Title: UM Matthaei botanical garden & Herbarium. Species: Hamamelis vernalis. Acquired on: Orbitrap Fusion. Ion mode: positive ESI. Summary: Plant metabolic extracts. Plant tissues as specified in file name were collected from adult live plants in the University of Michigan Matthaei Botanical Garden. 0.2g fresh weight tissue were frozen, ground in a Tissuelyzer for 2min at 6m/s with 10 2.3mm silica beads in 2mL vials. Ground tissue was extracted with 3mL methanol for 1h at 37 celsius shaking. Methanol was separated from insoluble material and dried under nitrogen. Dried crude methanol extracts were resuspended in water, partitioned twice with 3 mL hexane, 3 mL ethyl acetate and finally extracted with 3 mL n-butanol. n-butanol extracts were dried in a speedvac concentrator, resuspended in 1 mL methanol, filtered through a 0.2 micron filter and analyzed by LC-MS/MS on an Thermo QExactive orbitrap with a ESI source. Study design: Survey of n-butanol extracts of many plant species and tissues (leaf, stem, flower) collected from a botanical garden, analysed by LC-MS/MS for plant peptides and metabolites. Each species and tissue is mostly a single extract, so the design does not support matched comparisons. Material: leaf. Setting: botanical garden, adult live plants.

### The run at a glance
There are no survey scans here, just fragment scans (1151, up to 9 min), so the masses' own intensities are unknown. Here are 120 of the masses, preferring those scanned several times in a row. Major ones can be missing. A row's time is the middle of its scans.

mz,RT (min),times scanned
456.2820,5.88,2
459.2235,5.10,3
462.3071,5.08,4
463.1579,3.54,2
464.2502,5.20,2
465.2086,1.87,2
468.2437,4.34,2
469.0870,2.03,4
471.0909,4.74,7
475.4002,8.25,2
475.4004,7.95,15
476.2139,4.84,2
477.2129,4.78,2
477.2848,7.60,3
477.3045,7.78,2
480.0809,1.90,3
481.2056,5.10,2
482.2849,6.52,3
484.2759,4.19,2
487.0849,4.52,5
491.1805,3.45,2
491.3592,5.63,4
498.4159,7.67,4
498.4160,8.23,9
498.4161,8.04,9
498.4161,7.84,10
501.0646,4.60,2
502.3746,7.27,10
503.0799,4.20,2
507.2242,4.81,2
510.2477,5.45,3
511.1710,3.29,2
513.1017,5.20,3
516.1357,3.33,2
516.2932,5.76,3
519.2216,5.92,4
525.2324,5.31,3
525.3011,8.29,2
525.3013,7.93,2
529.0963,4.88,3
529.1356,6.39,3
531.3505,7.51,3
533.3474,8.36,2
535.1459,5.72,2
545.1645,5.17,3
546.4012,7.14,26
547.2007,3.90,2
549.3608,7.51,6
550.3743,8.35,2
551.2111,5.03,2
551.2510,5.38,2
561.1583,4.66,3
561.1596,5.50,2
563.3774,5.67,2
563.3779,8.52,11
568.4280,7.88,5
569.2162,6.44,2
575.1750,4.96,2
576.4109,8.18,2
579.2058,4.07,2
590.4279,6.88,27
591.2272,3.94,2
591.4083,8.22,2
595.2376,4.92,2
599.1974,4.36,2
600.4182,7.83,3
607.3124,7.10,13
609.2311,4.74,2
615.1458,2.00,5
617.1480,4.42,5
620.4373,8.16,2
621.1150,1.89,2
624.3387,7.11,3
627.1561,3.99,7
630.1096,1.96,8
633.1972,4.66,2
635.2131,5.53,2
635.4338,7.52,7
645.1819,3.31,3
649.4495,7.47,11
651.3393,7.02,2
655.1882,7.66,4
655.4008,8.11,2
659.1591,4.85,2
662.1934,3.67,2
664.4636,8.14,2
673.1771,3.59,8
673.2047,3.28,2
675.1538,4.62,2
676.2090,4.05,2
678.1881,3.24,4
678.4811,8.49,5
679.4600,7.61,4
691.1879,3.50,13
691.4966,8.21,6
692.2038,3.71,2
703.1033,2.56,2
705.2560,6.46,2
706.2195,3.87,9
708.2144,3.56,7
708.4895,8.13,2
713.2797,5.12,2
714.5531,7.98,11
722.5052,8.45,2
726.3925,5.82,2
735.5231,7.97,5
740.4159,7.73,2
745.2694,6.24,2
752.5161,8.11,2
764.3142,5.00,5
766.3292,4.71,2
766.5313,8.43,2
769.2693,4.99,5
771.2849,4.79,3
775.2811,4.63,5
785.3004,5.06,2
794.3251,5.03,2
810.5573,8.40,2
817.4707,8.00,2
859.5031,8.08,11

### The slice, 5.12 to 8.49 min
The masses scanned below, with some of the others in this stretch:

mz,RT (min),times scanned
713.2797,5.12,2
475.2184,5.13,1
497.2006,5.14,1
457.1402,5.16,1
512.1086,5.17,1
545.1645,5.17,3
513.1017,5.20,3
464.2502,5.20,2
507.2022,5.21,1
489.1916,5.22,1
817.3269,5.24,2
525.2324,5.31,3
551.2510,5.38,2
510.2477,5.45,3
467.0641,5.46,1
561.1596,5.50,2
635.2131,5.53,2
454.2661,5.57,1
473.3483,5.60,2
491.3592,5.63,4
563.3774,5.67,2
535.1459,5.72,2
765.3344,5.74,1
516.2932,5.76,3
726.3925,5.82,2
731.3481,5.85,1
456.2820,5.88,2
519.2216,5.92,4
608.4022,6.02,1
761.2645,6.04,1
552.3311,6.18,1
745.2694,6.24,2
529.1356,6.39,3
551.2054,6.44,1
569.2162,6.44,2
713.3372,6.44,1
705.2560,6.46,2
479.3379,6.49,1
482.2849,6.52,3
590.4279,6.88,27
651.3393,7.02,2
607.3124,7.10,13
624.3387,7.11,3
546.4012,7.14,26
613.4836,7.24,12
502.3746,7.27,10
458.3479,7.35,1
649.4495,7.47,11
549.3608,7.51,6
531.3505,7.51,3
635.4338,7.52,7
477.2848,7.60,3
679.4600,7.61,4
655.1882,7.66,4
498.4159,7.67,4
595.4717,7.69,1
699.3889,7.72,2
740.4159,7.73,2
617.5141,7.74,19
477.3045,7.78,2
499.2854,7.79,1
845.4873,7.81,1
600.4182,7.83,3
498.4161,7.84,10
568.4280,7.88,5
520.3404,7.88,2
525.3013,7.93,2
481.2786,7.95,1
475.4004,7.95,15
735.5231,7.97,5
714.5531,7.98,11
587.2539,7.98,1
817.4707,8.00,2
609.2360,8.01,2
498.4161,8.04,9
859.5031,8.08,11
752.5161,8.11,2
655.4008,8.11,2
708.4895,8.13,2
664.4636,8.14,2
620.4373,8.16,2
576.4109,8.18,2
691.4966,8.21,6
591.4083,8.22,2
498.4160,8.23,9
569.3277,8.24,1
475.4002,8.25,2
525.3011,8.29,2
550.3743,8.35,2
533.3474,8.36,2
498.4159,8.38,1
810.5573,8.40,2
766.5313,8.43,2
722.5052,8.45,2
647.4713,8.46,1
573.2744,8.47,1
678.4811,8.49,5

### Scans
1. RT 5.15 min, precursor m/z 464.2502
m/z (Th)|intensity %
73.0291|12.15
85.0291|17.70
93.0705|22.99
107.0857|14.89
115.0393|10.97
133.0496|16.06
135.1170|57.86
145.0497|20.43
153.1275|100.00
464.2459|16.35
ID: Ion C21H38NO10+, likely [M+NH4]+ of C21H34O10; structure open. Estimated probability 0.98. Class: Prenol lipids.
Peaks:
- 464.2459: C21H38NO10+ precursor
- 153.1275: C10H17O+
- 145.0497: C6H9O4+
- 135.1170: C10H15+
- 133.0496: C5H9O4+
- 115.0393: C5H7O3+
- 107.0857: C8H11+
- 93.0705: C7H9+
- 85.0291: C4H5O2+
- 73.0291: C3H5O2+

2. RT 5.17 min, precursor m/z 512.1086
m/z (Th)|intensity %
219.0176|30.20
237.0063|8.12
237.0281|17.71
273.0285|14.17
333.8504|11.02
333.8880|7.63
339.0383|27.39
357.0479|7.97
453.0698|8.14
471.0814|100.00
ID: Tentative formulas, best first: C18H26NO14S+, score 0.77. Under C18H26NO14S+: fragment formulas: 471.0814 C16H23O14S+, 453.0698 C16H21O13S+, 357.0479 C14H13O11+, 339.0383 C11H15O10S+, 273.0285 C7H13O9S+, 219.0176 C4H11O8S+.

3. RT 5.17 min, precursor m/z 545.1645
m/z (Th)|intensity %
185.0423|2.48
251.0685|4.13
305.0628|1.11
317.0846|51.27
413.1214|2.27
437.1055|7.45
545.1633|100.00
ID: Ion C25H30NaO12+, likely [M+Na]+ of C25H30O12; structure open. Estimated probability 0.99. Class: Benzene and substituted derivatives.
Peaks:
- 545.1633: C25H30NaO12+ precursor
- 437.1055: C18H22NaO11+
- 413.1214: C20H22NaO8+
- 317.0846: C11H18NaO9+
- 251.0685: C14H12NaO3+
- 185.0423: C6H10NaO5+

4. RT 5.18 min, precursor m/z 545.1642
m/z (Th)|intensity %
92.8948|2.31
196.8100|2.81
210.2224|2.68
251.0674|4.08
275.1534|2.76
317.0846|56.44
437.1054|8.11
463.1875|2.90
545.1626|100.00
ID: Ion C25H30NaO12+, likely [M+Na]+ of C25H30O12; structure open. Estimated probability 0.97.
Peaks:
- 545.1626: C25H30NaO12+ precursor
- 437.1054: C18H22NaO11+
- 317.0846: C11H18NaO9+

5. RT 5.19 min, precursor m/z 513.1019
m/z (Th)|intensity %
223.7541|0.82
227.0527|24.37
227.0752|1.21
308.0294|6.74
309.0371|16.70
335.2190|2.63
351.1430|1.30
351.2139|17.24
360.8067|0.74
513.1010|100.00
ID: [M+Na]+ of C23H22O12; probably kaempferol-O-acetylhexoside, CC(=O)OCC1OC(Oc2c(-c3ccc(O)cc3)oc3cc(O)cc(O)c3c2=O)C(O)C(O)C1O or a near isomer. Estimated probability 0.84. Class: Flavonoids.
Peaks:
- 513.1010: C23H22NaO12+ precursor
- 309.0371: C15H10NaO6+
- 308.0294: C15H9NaO6+•
- 227.0527: C8H12NaO6+
Candidates for C23H22O12 [M+Na]+, with the chance of each:
- kaempferol-O-acetylhexoside, CC(=O)OCC1OC(Oc2c(-c3ccc(O)cc3)oc3cc(O)cc(O)c3c2=O)C(O)C(O)C1O: 0.40
- CC(=O)C(O)C1OC(Oc2c(-c3ccc(O)cc3)oc3cc(O)cc(O)c3c2=O)C(O)C(O)C1O: 0.03
- none of these: 0.57

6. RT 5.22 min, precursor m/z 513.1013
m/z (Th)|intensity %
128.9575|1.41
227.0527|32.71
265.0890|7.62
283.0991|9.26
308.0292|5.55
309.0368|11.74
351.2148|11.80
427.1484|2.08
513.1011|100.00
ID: [M+Na]+ of C23H22O12; probably kaempferol-O-acetylhexoside, CC(=O)OCC1OC(Oc2c(-c3ccc(O)cc3)oc3cc(O)cc(O)c3c2=O)C(O)C(O)C1O or a near isomer. Estimated probability 0.82. Class: Flavonoids.
Peaks:
- 513.1011: C23H22NaO12+ precursor
- 309.0368: C15H10NaO6+
- 308.0292: C15H9NaO6+•
- 227.0527: C8H12NaO6+
Candidates for C23H22O12 [M+Na]+, with the chance of each:
- kaempferol-O-acetylhexoside, CC(=O)OCC1OC(Oc2c(-c3ccc(O)cc3)oc3cc(O)cc(O)c3c2=O)C(O)C(O)C1O: 0.39
- CC(=O)C(O)C1OC(Oc2c(-c3ccc(O)cc3)oc3cc(O)cc(O)c3c2=O)C(O)C(O)C1O: 0.03
- none of these: 0.58

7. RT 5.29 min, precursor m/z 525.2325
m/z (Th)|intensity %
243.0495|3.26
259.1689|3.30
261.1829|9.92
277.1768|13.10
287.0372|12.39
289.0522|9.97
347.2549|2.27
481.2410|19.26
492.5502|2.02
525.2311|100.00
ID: Ion C24H38NaO11+, likely [M+Na]+ of C24H38O11; structure open. Estimated probability 0.94.
Peaks:
- 525.2311: C24H38NaO11+ precursor
- 481.2410: C23H38NaO9+ (loss of CO2)
- 287.0372: C9H12NaO9+
- 261.1829: C15H26NaO2+
- 259.1689: C17H23O2+

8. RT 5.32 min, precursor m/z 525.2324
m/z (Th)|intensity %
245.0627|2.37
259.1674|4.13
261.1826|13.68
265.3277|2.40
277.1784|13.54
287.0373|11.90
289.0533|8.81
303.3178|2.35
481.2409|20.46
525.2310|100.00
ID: Ion C24H38NaO11+, likely [M+Na]+ of C24H38O11; structure open. Estimated probability 0.93.
Peaks:
- 525.2310: C24H38NaO11+ precursor
- 481.2409: C23H38NaO9+ (loss of CO2)
- 289.0533: C9H14NaO9+
- 287.0373: C9H12NaO9+
- 277.1784: C15H26NaO3+
- 261.1826: C15H26NaO2+
- 259.1674: C15H24NaO2+

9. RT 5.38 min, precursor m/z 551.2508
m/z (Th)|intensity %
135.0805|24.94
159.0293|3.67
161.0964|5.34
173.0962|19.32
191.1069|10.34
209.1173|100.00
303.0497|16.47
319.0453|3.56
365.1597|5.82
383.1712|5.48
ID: Ion C28H39O11+, likely [M+H]+ of C28H38O11; structure open. Estimated probability 0.82. Class: Tannins. A better scan would help confirm this.
Peaks:
- 383.1712: C19H27O8+
- 365.1597: C19H25O7+
- 303.0497: C15H11O7+
- 209.1173: C12H17O3+
- 191.1069: C12H15O2+
- 173.0962: C12H13O+
- 161.0964: C11H13O+
- 135.0805: C9H11O+
Candidates for C28H38O11 [M+H]+, with the chance of each:
- COc1cc(C(=O)OCC2OC(OC(C)C=CC3C(C)=CC(=O)CC3(C)C)C(O)C(O)C2O)cc(OC)c1O (in silico): 0.18
- none of these: 0.82

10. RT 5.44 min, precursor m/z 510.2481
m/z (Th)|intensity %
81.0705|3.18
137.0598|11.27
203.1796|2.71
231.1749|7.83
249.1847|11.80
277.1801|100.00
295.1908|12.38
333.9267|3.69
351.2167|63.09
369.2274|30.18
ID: Tentative formulas, best first: C29H36NO7+, score 0.19.

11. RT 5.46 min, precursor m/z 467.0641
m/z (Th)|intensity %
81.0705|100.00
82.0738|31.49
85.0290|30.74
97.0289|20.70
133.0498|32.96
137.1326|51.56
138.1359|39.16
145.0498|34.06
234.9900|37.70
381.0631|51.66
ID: Mass differences fit C3H2O3 to 381.0631. By mass alone: 137.1326 C10H17+, 97.0289 C5H5O2+, 85.0290 C4H5O2+, 81.0705 C6H9+.

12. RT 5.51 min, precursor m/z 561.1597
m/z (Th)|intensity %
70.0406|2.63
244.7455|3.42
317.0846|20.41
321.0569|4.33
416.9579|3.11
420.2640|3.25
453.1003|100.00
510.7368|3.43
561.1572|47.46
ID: Ion C25H30NaO13+, likely [M+Na]+ of C25H30O13; structure open. Estimated probability 0.99.
Peaks:
- 561.1572: C25H30NaO13+ precursor
- 453.1003: C18H22NaO12+
- 317.0846: C11H18NaO9+

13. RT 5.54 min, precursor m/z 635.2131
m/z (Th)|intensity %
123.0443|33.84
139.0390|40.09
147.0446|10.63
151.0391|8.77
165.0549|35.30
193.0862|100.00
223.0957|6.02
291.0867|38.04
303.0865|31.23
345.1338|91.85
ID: Ion C34H35O12+, likely [M+H]+ of C34H34O12; structure open. Estimated probability 0.99. Class: Flavonoids.
Peaks:
- 345.1338: C19H21O6+
- 303.0865: C16H15O6+
- 291.0867: C15H15O6+
- 193.0862: C11H13O3+
- 165.0549: C9H9O3+
- 151.0391: C8H7O3+
- 147.0446: C9H7O2+
- 139.0390: C7H7O3+
- 123.0443: C7H7O2+

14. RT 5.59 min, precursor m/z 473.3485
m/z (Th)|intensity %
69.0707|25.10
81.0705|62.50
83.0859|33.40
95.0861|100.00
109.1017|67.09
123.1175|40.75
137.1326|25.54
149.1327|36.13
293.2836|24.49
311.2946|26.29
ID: Best ion formula, uncertain: C26H49O7+. Another ion of the same compound would help confirm this. Estimated probability 0.79.
Peaks:
- 311.2946: C20H39O2+
- 293.2836: C20H37O+
- 149.1327: C11H17+
- 137.1326: C10H17+
- 123.1175: C9H15+
- 109.1017: C8H13+
- 95.0861: C7H11+
- 83.0859: C6H11+
- 81.0705: C6H9+
- 69.0707: C5H9+

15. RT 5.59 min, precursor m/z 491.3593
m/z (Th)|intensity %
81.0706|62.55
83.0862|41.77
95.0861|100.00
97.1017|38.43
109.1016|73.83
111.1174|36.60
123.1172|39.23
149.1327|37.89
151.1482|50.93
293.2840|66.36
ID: Tentative formulas, best first: C26H51O8+, score 0.81. The first would be C26H50O8 as [M+H]+. Under C26H51O8+: assigned ions: 293.2840 C20H37O+, 151.1482 C11H19+, 149.1327 C11H17+, 123.1172 C9H15+, 111.1174 C8H15+, 109.1016 C8H13+, 97.1017 C7H13+, 95.0861 C7H11+, 83.0862 C6H11+, 81.0706 C6H9+.

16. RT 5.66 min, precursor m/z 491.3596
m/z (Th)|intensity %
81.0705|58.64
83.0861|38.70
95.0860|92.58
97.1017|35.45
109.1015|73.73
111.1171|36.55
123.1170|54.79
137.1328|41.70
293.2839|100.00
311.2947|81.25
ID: Mass differences fit C6H12O6 to 311.2947. Tentative formulas, best first: C26H51O8+, score 0.68; C27H47N4O4+, score 0.17. The first would be C26H50O8 as [M+H]+. Under C26H51O8+: fragments: 311.2947 C20H39O2+, 293.2839 C20H37O+, 137.1328 C10H17+, 123.1170 C9H15+, 111.1171 C8H15+, 109.1015 C8H13+, 97.1017 C7H13+, 95.0860 C7H11+, 83.0861 C6H11+, 81.0705 C6H9+.

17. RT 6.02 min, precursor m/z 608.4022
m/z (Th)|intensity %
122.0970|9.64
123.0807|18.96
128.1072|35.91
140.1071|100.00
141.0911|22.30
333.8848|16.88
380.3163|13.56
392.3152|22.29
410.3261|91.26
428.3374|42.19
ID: Mass differences fit C6H12O6 to 428.3374. By mass alone: 128.1072 C7H14NO+, 123.0807 C8H11O+, 122.0970 C8H12N+.

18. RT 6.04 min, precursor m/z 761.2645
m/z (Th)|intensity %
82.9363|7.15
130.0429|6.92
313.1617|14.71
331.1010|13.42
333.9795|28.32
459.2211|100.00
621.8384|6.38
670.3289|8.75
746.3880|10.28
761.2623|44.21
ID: Best ion formula, uncertain: C35H46NaO17+. Estimated probability 0.51.
Peaks:
- 761.2623: C35H46NaO17+ precursor
- 459.2211: C20H36NaO10+
- 333.9795: C8H7NaO13+•
- 331.1010: C12H20NaO9+
- 313.1617: C14H26NaO6+

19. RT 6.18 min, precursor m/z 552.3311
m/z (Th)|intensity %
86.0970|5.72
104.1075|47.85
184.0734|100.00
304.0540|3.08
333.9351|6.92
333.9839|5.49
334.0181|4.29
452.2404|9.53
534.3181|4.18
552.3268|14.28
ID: Tentatively the lipid LPC 18:2;O2 (C26H50NO9P, [M+H]+). Estimated probability 0.88.
Peaks:
- 552.3268: C26H51NO9P+ precursor
- 452.2404: C20H39NO8P+
- 184.0734: C5H15NO4P+
- 104.1075: C5H14NO+
- 86.0970: C5H12N+

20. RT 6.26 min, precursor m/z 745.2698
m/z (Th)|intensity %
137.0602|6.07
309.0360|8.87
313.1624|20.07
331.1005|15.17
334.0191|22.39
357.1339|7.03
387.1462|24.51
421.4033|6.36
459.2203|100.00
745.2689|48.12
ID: Best ion formula, uncertain: C35H46NaO16+. Estimated probability 0.58.
Peaks:
- 745.2689: C35H46NaO16+ precursor
- 459.2203: C20H36NaO10+
- 387.1462: C21H23O7+
- 357.1339: C20H21O6+
- 334.0191: C11H10O12+•
- 331.1005: C12H20NaO9+
- 313.1624: C14H26NaO6+
- 137.0602: C8H9O2+

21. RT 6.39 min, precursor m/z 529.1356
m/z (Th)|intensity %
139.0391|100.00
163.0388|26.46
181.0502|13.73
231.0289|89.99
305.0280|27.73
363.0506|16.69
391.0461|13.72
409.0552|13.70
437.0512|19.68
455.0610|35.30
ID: Ion C26H25O12+, likely [M+H]+ of C26H24O12; structure open. Estimated probability 0.77.
Peaks:
- 455.0610: C22H15O11+ (loss of C4H10O)
- 409.0552: C21H13O9+
- 363.0506: C20H11O7+
- 231.0289: C12H7O5+
- 181.0502: C9H9O4+
- 163.0388: C9H7O3+
- 139.0391: C7H7O3+

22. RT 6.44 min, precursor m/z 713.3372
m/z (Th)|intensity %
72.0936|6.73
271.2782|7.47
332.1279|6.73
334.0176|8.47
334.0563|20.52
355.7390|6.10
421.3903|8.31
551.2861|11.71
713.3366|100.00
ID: Best ion formula, uncertain: C33H54NaO15+. Another ion of the same compound would help confirm this.

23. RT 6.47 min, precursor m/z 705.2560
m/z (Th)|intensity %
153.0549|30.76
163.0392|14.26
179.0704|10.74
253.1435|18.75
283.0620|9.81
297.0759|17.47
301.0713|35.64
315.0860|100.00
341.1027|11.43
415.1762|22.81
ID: Best ion formula, uncertain: C38H41O13+. Estimated probability 0.58.
Peaks:
- 415.1762: C23H27O7+
- 341.1027: C19H17O6+
- 315.0860: C17H15O6+
- 301.0713: C16H13O6+
- 297.0759: C17H13O5+
- 283.0620: C16H11O5+
- 253.1435: C14H21O4+
- 179.0704: C10H11O3+
- 163.0392: C9H7O3+
- 153.0549: C8H9O3+

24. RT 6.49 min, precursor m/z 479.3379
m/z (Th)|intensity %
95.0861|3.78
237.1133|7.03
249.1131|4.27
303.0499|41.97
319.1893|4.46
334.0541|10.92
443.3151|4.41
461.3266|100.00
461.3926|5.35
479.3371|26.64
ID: Ion C28H47O6+, likely [M+H]+ of C28H46O6; structure open. Estimated probability 0.83.
Peaks:
- 479.3371: C28H47O6+ precursor
- 461.3266: C28H45O5+ (loss of H2O)
- 443.3151: C28H43O4+ (loss of 2 H2O)
- 249.1131: C14H17O4+
- 237.1133: C13H17O4+

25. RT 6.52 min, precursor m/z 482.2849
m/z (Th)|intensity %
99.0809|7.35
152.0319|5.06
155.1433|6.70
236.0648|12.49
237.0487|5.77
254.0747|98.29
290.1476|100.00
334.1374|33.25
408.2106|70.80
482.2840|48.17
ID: By mass alone: 155.1433 C10H19O+, 99.0809 C6H11O+.

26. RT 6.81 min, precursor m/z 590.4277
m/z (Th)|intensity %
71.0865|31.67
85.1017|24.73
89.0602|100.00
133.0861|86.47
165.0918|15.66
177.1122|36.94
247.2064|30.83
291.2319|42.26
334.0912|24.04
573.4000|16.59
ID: Ion formula C31H60NO9+; adduct and structure open. Estimated probability 1.00. Class: Phenol ethers.
Peaks:
- 573.4000: C31H57O9+ (loss of NH3)
- 291.2319: C19H31O2+
- 247.2064: C17H27O+
- 165.0918: C10H13O2+
- 85.1017: C6H13+
- 71.0865: C5H11+

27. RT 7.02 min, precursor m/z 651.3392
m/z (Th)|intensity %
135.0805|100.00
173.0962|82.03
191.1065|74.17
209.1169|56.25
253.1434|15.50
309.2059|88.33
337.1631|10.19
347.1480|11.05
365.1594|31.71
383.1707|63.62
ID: Ion C34H51O12+, likely [M+H]+ of C34H50O12; structure open. Estimated probability 0.86. Class: Benzene and substituted derivatives.
Peaks:
- 383.1707: C19H27O8+
- 365.1594: C19H25O7+
- 309.2059: C18H29O4+
- 253.1434: C14H21O4+
- 209.1169: C12H17O3+
- 191.1065: C12H15O2+
- 173.0962: C12H13O+
- 135.0805: C9H11O+

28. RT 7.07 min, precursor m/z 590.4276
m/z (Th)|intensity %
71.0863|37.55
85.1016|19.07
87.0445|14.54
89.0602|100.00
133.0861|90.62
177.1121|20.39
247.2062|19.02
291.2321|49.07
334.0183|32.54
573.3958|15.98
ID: Tentatively CCCCCCCCCc1ccc(OCCOCCOCCOCCOCCOCCOCCOCCO)cc1 or a related isomer (C31H56O9, [M+NH4]+). Estimated probability 0.52. Class: Phenol ethers.
Peaks:
- 291.2321: C19H31O2+
- 247.2062: C17H27O+
- 87.0445: C4H7O2+
- 85.1016: C6H13+
- 71.0863: C5H11+
Candidates for C31H56O9 [M+NH4]+, with the chance of each:
- CCCCCCCCCc1ccc(OCCOCCOCCOCCOCCOCCOCCOCCO)cc1: 0.42
- CCCCCCC(C)(C)c1ccc(OCCOCCOCCOCCOCCOCCOCCOCCO)cc1: 0.07
- CCC(C)CCC(CC)c1ccc(OCCOCCOCCOCCOCCOCCOCCOCCO)cc1: 0.03
- none of these: 0.48

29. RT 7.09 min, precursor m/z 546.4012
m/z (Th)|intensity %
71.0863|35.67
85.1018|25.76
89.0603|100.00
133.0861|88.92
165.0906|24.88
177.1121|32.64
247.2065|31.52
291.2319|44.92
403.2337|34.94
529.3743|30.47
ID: Ion formula C29H56NO8+; adduct and structure open. Estimated probability 1.00. Class: Benzene and substituted derivatives.
Peaks:
- 529.3743: C29H53O8+ (loss of NH3)
- 403.2337: C20H35O8+
- 291.2319: C19H31O2+
- 247.2065: C17H27O+
- 165.0906: C10H13O2+
- 85.1018: C6H13+
- 71.0863: C5H11+

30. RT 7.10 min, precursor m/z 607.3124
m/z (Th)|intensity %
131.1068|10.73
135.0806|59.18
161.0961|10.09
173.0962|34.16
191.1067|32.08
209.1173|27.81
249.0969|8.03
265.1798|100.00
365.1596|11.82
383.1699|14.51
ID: Ion C32H47O11+, likely [M+H]+ of C32H46O11; structure open. Estimated probability 0.73. Class: Benzene and substituted derivatives.
Peaks:
- 383.1699: C19H27O8+
- 365.1596: C19H25O7+
- 265.1798: C16H25O3+
- 249.0969: C10H17O7+
- 209.1173: C12H17O3+
- 191.1067: C12H15O2+
- 173.0962: C12H13O+
- 161.0961: C11H13O+
- 135.0806: C9H11O+
- 131.1068: C7H15O2+

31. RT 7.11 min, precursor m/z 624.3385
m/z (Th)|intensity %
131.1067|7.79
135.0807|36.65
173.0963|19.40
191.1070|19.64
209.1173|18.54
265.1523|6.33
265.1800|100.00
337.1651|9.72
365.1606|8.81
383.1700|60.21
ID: Comes out with scan 30, and together they fit one molecule, C32H46O11, as [M+H]+ there and [M+NH4]+ here. That would make the ion C32H50NO11+.
Peaks:
- 383.1700: C19H27O8+
- 365.1606: C19H25O7+
- 337.1651: C18H25O6+
- 265.1800: C16H25O3+
- 209.1173: C12H17O3+
- 191.1070: C12H15O2+
- 173.0963: C12H13O+
- 135.0807: C9H11O+
- 131.1067: C7H15O2+

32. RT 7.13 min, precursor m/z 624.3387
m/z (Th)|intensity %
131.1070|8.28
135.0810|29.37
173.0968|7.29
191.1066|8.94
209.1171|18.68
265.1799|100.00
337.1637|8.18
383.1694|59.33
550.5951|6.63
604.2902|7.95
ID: Appears at about the same time as scan 30, and the two masses fit one molecule, C32H46O11, as [M+H]+ there and [M+NH4]+ here. The ion is then C32H50NO11+.
Peaks:
- 265.1799: C16H25O3+
- 209.1171: C12H17O3+
- 191.1066: C12H15O2+
- 173.0968: C12H13O+
- 135.0810: C9H11O+
- 131.1070: C7H15O2+

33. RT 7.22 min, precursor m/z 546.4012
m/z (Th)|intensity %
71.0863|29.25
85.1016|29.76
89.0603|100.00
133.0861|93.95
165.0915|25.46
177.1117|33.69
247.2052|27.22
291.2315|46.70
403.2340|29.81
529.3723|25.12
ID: Tentatively CCCCCCCCCc1ccc(OCCOCCOCCOCCOCCOCCOCCO)cc1 or a related isomer (C29H52O8, [M+NH4]+). Estimated probability 0.52. Class: Benzene and substituted derivatives.
Peaks:
- 403.2340: C20H35O8+
- 291.2315: C19H31O2+
- 165.0915: C10H13O2+
- 85.1016: C6H13+
- 71.0863: C5H11+
Candidates for C29H52O8 [M+NH4]+, with the chance of each:
- CCCCCCCCCc1ccc(OCCOCCOCCOCCOCCOCCOCCO)cc1: 0.21
- CCCCCCC(C)(C)c1ccc(OCCOCCOCCOCCOCCOCCOCCO)cc1: 0.18
- none of these: 0.61

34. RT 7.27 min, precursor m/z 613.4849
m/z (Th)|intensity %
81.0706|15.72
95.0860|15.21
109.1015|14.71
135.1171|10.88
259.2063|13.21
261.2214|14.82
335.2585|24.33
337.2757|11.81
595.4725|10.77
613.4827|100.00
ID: Ion C39H65O5+, likely [M+H]+ of C39H64O5; structure open. Estimated probability 0.97. Class: Glycerolipids.
Peaks:
- 613.4827: C39H65O5+ precursor
- 595.4725: C39H63O4+ (loss of H2O)
- 337.2757: C21H37O3+
- 335.2585: C21H35O3+
- 261.2214: C18H29O+
- 259.2063: C18H27O+
- 135.1171: C10H15+
- 109.1015: C8H13+
- 95.0860: C7H11+
- 81.0706: C6H9+

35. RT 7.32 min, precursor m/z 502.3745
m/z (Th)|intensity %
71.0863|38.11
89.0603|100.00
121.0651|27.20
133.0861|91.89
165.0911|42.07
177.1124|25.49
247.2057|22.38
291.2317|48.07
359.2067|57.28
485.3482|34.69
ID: Ion C27H52NO7+, likely [M+NH4]+ of C27H48O7; structure open. Estimated probability 0.98. Class: Benzene and substituted derivatives.
Peaks:
- 485.3482: C27H49O7+ (loss of NH3)
- 359.2067: C18H31O7+
- 247.2057: C17H27O+
- 165.0911: C10H13O2+
- 121.0651: C8H9O+
- 71.0863: C5H11+
Candidates for C27H48O7 [M+NH4]+, with the chance of each:
- CCCCCCC(C)(C)c1ccc(OCCOCCOCCOCCOCCOCCO)cc1: 0.21
- CCCCCCCCCc1ccc(OCCOCCOCCOCCOCCOCCO)cc1: 0.14
- none of these: 0.65

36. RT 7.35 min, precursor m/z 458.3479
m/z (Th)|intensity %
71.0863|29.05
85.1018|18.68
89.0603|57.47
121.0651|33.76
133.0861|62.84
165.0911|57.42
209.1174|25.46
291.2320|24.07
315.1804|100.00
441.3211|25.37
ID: Ion C25H48NO6+, likely [M+NH4]+ of C25H44O6; structure open. Estimated probability 0.98. Class: Benzene and substituted derivatives.
Peaks:
- 441.3211: C25H45O6+ (loss of NH3)
- 315.1804: C16H27O6+
- 209.1174: C12H17O3+
- 165.0911: C10H13O2+
- 121.0651: C8H9O+
- 85.1018: C6H13+
- 71.0863: C5H11+
Candidates for C25H44O6 [M+NH4]+, with the chance of each:
- CCCCCCC(C)(C)c1ccc(OCCOCCOCCOCCOCCO)cc1: 0.28
- CCCCCCCCCc1ccc(OCCOCCOCCOCCOCCO)cc1: 0.14
- none of these: 0.58

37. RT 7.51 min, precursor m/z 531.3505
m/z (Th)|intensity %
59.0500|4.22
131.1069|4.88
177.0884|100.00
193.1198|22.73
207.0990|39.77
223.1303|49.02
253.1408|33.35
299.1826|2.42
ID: No confident match or formula.

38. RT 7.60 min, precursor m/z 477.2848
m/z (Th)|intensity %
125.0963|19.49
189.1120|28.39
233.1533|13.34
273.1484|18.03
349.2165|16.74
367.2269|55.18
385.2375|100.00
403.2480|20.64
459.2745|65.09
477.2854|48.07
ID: Ion formula C27H41O7+; adduct and structure open. Estimated probability 0.99.
Peaks:
- 477.2854: C27H41O7+ precursor
- 459.2745: C27H39O6+ (loss of H2O)
- 403.2480: C24H35O5+ (loss of C3H6O2)
- 385.2375: C24H33O4+ (loss of C3H8O3)
- 367.2269: C24H31O3+
- 349.2165: C24H29O2+
- 273.1484: C17H21O3+
- 233.1533: C15H21O2+
- 189.1120: C9H17O4+
- 125.0963: C8H13O+

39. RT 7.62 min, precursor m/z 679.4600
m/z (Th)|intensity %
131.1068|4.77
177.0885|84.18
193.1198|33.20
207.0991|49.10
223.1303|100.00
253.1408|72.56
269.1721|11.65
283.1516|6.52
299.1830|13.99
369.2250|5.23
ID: [M+Na]+ of C33H68O12; best candidate, uncertain: PPG (11), CC(O)COC(C)COC(C)COC(C)COC(C)COC(C)COC(C)COC(C)COC(C)COC(C)COC(C)CO. Another ion of the same compound would help confirm this. Estimated probability 0.57.
Peaks:
- 299.1830: C14H28NaO5+
- 269.1721: C13H26NaO4+
- 131.1068: C7H15O2+

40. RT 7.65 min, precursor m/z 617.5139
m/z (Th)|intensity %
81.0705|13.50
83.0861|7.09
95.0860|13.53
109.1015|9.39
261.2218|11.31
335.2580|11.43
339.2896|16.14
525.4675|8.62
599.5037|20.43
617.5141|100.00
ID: Best ion formula, uncertain: C39H69O5+. Estimated probability 0.70.
Peaks:
- 617.5141: C39H69O5+ precursor
- 599.5037: C39H67O4+ (loss of H2O)
- 525.4675: C36H61O2+ (loss of C3H8O3)
- 339.2896: C21H39O3+
- 335.2580: C21H35O3+
- 261.2218: C18H29O+
- 109.1015: C8H13+
- 95.0860: C7H11+
- 83.0861: C6H11+
- 81.0705: C6H9+

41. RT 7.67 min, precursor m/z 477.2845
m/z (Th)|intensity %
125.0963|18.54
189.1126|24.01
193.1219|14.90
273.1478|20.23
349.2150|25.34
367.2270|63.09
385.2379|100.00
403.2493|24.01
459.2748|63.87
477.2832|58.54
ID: Mass differences fit H2O to 459.2748. By mass alone: 125.0963 C8H13O+. Tentative formulas, best first: C25H42NaO7+, score 0.11.

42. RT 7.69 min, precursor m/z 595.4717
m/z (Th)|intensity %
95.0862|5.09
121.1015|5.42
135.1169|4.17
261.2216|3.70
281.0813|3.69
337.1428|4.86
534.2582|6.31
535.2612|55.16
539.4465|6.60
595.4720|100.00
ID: Ion formula C39H63O4+; adduct and structure open. A better scan would help confirm this.

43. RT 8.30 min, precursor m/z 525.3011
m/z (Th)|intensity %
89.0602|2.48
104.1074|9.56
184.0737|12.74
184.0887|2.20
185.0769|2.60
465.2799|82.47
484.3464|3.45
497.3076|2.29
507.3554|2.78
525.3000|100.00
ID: Mass differences fit C2H4O2 to 465.2799. By mass alone: 104.1074 C5H14NO+. Tentative formulas, best first: C27H45N2O6S+, score 0.12.

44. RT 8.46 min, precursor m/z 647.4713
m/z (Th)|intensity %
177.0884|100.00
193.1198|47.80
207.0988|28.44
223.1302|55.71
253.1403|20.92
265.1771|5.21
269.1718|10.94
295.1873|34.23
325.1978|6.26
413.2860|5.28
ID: No confident match or formula.

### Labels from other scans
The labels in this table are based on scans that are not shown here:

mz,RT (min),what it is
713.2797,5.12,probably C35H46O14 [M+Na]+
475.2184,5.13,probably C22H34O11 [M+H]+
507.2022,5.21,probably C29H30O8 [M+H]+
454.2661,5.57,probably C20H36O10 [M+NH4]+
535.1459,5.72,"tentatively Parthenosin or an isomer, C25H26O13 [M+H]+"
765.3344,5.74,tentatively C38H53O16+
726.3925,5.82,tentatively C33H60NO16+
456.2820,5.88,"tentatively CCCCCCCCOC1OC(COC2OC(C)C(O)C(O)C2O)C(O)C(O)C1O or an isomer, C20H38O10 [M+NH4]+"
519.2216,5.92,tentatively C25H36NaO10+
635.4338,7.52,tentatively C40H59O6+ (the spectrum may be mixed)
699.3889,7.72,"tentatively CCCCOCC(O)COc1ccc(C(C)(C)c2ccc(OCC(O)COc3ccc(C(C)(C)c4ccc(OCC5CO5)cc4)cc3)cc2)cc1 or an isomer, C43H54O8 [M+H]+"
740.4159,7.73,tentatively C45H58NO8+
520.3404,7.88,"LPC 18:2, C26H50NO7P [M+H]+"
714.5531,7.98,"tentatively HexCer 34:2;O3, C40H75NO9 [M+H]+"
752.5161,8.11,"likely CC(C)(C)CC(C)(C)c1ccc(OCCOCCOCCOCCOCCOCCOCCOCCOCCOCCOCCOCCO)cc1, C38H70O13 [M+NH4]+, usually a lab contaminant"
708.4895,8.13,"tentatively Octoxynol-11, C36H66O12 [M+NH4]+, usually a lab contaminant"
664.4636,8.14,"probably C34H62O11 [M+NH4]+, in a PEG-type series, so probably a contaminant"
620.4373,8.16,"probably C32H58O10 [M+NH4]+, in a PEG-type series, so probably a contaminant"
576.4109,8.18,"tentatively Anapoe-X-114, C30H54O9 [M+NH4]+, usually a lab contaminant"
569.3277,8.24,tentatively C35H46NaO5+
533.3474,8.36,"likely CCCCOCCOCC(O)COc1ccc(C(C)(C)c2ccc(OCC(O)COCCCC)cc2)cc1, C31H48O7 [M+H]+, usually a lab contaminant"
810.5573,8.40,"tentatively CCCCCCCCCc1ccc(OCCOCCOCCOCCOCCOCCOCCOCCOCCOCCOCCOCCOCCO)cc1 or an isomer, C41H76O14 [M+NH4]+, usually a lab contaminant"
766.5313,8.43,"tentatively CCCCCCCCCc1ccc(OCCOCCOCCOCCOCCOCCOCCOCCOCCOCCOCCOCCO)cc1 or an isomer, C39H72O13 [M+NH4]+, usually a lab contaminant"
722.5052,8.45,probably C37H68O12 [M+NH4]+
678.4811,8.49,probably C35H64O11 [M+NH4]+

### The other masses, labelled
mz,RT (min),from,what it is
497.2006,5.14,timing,probably [M+Na]+ of the molecule that gives 475.2184 (C22H34O11)
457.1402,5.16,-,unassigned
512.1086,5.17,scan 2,unassigned
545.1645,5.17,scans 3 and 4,probably C25H30O12 [M+Na]+
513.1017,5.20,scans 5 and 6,"likely kaempferol-O-acetylhexoside or an isomer, C23H22O12 [M+Na]+"
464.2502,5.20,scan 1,probably C21H34O10 [M+NH4]+
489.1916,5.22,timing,probably [M+H-H2O]+ of the molecule that gives 507.2022 (C29H30O8)
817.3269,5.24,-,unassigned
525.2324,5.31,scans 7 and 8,probably C24H38O11 [M+Na]+
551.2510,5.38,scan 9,probably C28H38O11 [M+H]+
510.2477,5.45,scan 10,unassigned
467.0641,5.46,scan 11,unassigned
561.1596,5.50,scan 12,probably C25H30O13 [M+Na]+
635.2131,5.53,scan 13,probably C34H34O12 [M+H]+
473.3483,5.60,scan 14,tentatively C26H49O7+
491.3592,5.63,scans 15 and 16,unassigned
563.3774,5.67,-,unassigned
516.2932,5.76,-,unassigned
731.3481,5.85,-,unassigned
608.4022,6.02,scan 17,unassigned
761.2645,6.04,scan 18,tentatively C35H46NaO17+
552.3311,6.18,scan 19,"tentatively LPC 18:2;O2, C26H50NO9P [M+H]+"
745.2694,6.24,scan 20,tentatively C35H46NaO16+
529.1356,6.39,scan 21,probably C26H24O12 [M+H]+
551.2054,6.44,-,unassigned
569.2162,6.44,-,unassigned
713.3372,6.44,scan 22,tentatively C33H54NaO15+
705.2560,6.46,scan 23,tentatively C38H41O13+
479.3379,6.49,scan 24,probably C28H46O6 [M+H]+
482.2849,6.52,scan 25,unassigned
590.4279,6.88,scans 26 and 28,"tentatively CCCCCCCCCc1ccc(OCCOCCOCCOCCOCCOCCOCCOCCO)cc1 or an isomer, C31H56O9 [M+NH4]+, usually a lab contaminant"
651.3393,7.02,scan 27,probably C34H50O12 [M+H]+
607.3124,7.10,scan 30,probably C32H46O11 [M+H]+
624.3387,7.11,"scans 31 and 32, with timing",probably [M+NH4]+ of the molecule that gives 607.3124 (C32H46O11)
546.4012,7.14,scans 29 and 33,"tentatively CCCCCCCCCc1ccc(OCCOCCOCCOCCOCCOCCOCCO)cc1 or an isomer, C29H52O8 [M+NH4]+, usually a lab contaminant"
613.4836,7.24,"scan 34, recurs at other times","probably C39H64O5 [M+H]+ (perhaps background, or a peak's tail)"
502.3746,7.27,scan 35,probably C27H48O7 [M+NH4]+
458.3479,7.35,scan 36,probably C25H44O6 [M+NH4]+
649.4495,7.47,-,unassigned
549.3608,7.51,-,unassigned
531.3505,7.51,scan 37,unassigned
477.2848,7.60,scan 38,C27H41O7+
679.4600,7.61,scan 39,"tentatively PPG (11), C33H68O12 [M+Na]+, usually a lab contaminant"
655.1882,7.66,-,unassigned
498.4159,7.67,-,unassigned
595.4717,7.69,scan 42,probably C39H63O4+
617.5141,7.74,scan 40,tentatively C39H69O5+
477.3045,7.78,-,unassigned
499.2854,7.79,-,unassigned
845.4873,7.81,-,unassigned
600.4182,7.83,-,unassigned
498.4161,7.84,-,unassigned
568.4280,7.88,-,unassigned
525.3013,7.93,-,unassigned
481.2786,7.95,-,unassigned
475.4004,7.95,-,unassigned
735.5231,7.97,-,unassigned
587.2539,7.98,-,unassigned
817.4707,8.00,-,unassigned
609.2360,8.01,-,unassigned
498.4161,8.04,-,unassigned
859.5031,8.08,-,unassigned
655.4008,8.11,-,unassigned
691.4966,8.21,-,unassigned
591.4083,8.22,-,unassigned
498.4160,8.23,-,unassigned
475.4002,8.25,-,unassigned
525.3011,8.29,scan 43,unassigned
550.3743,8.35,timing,"probably [M+NH4]+ of the molecule that gives 533.3474 (C31H48O7), usually a lab contaminant"
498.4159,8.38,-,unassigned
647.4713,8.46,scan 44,unassigned
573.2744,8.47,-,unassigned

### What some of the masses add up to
- At 5.13 min, 2 masses probably come from one molecule, C22H34O11: 475.2184 [M+H]+ and 497.2006 [M+Na]+.
- At 5.21 min, 2 masses probably come from one molecule, C29H30O8: 507.2022 [M+H]+ and 489.1916 [M+H-H2O]+.
- At 7.10 min, 2 masses probably come from one molecule, C32H46O11: 607.3124 [M+H]+ and 624.3387 [M+NH4]+.
- At 8.36 min, 2 masses probably come from one molecule, likely CCCCOCCOCC(O)COc1ccc(C(C)(C)c2ccc(OCC(O)COCCCC)cc2)cc1 (C31H48O7), usually a lab contaminant: 533.3474 [M+H]+ and 550.3743 [M+NH4]+.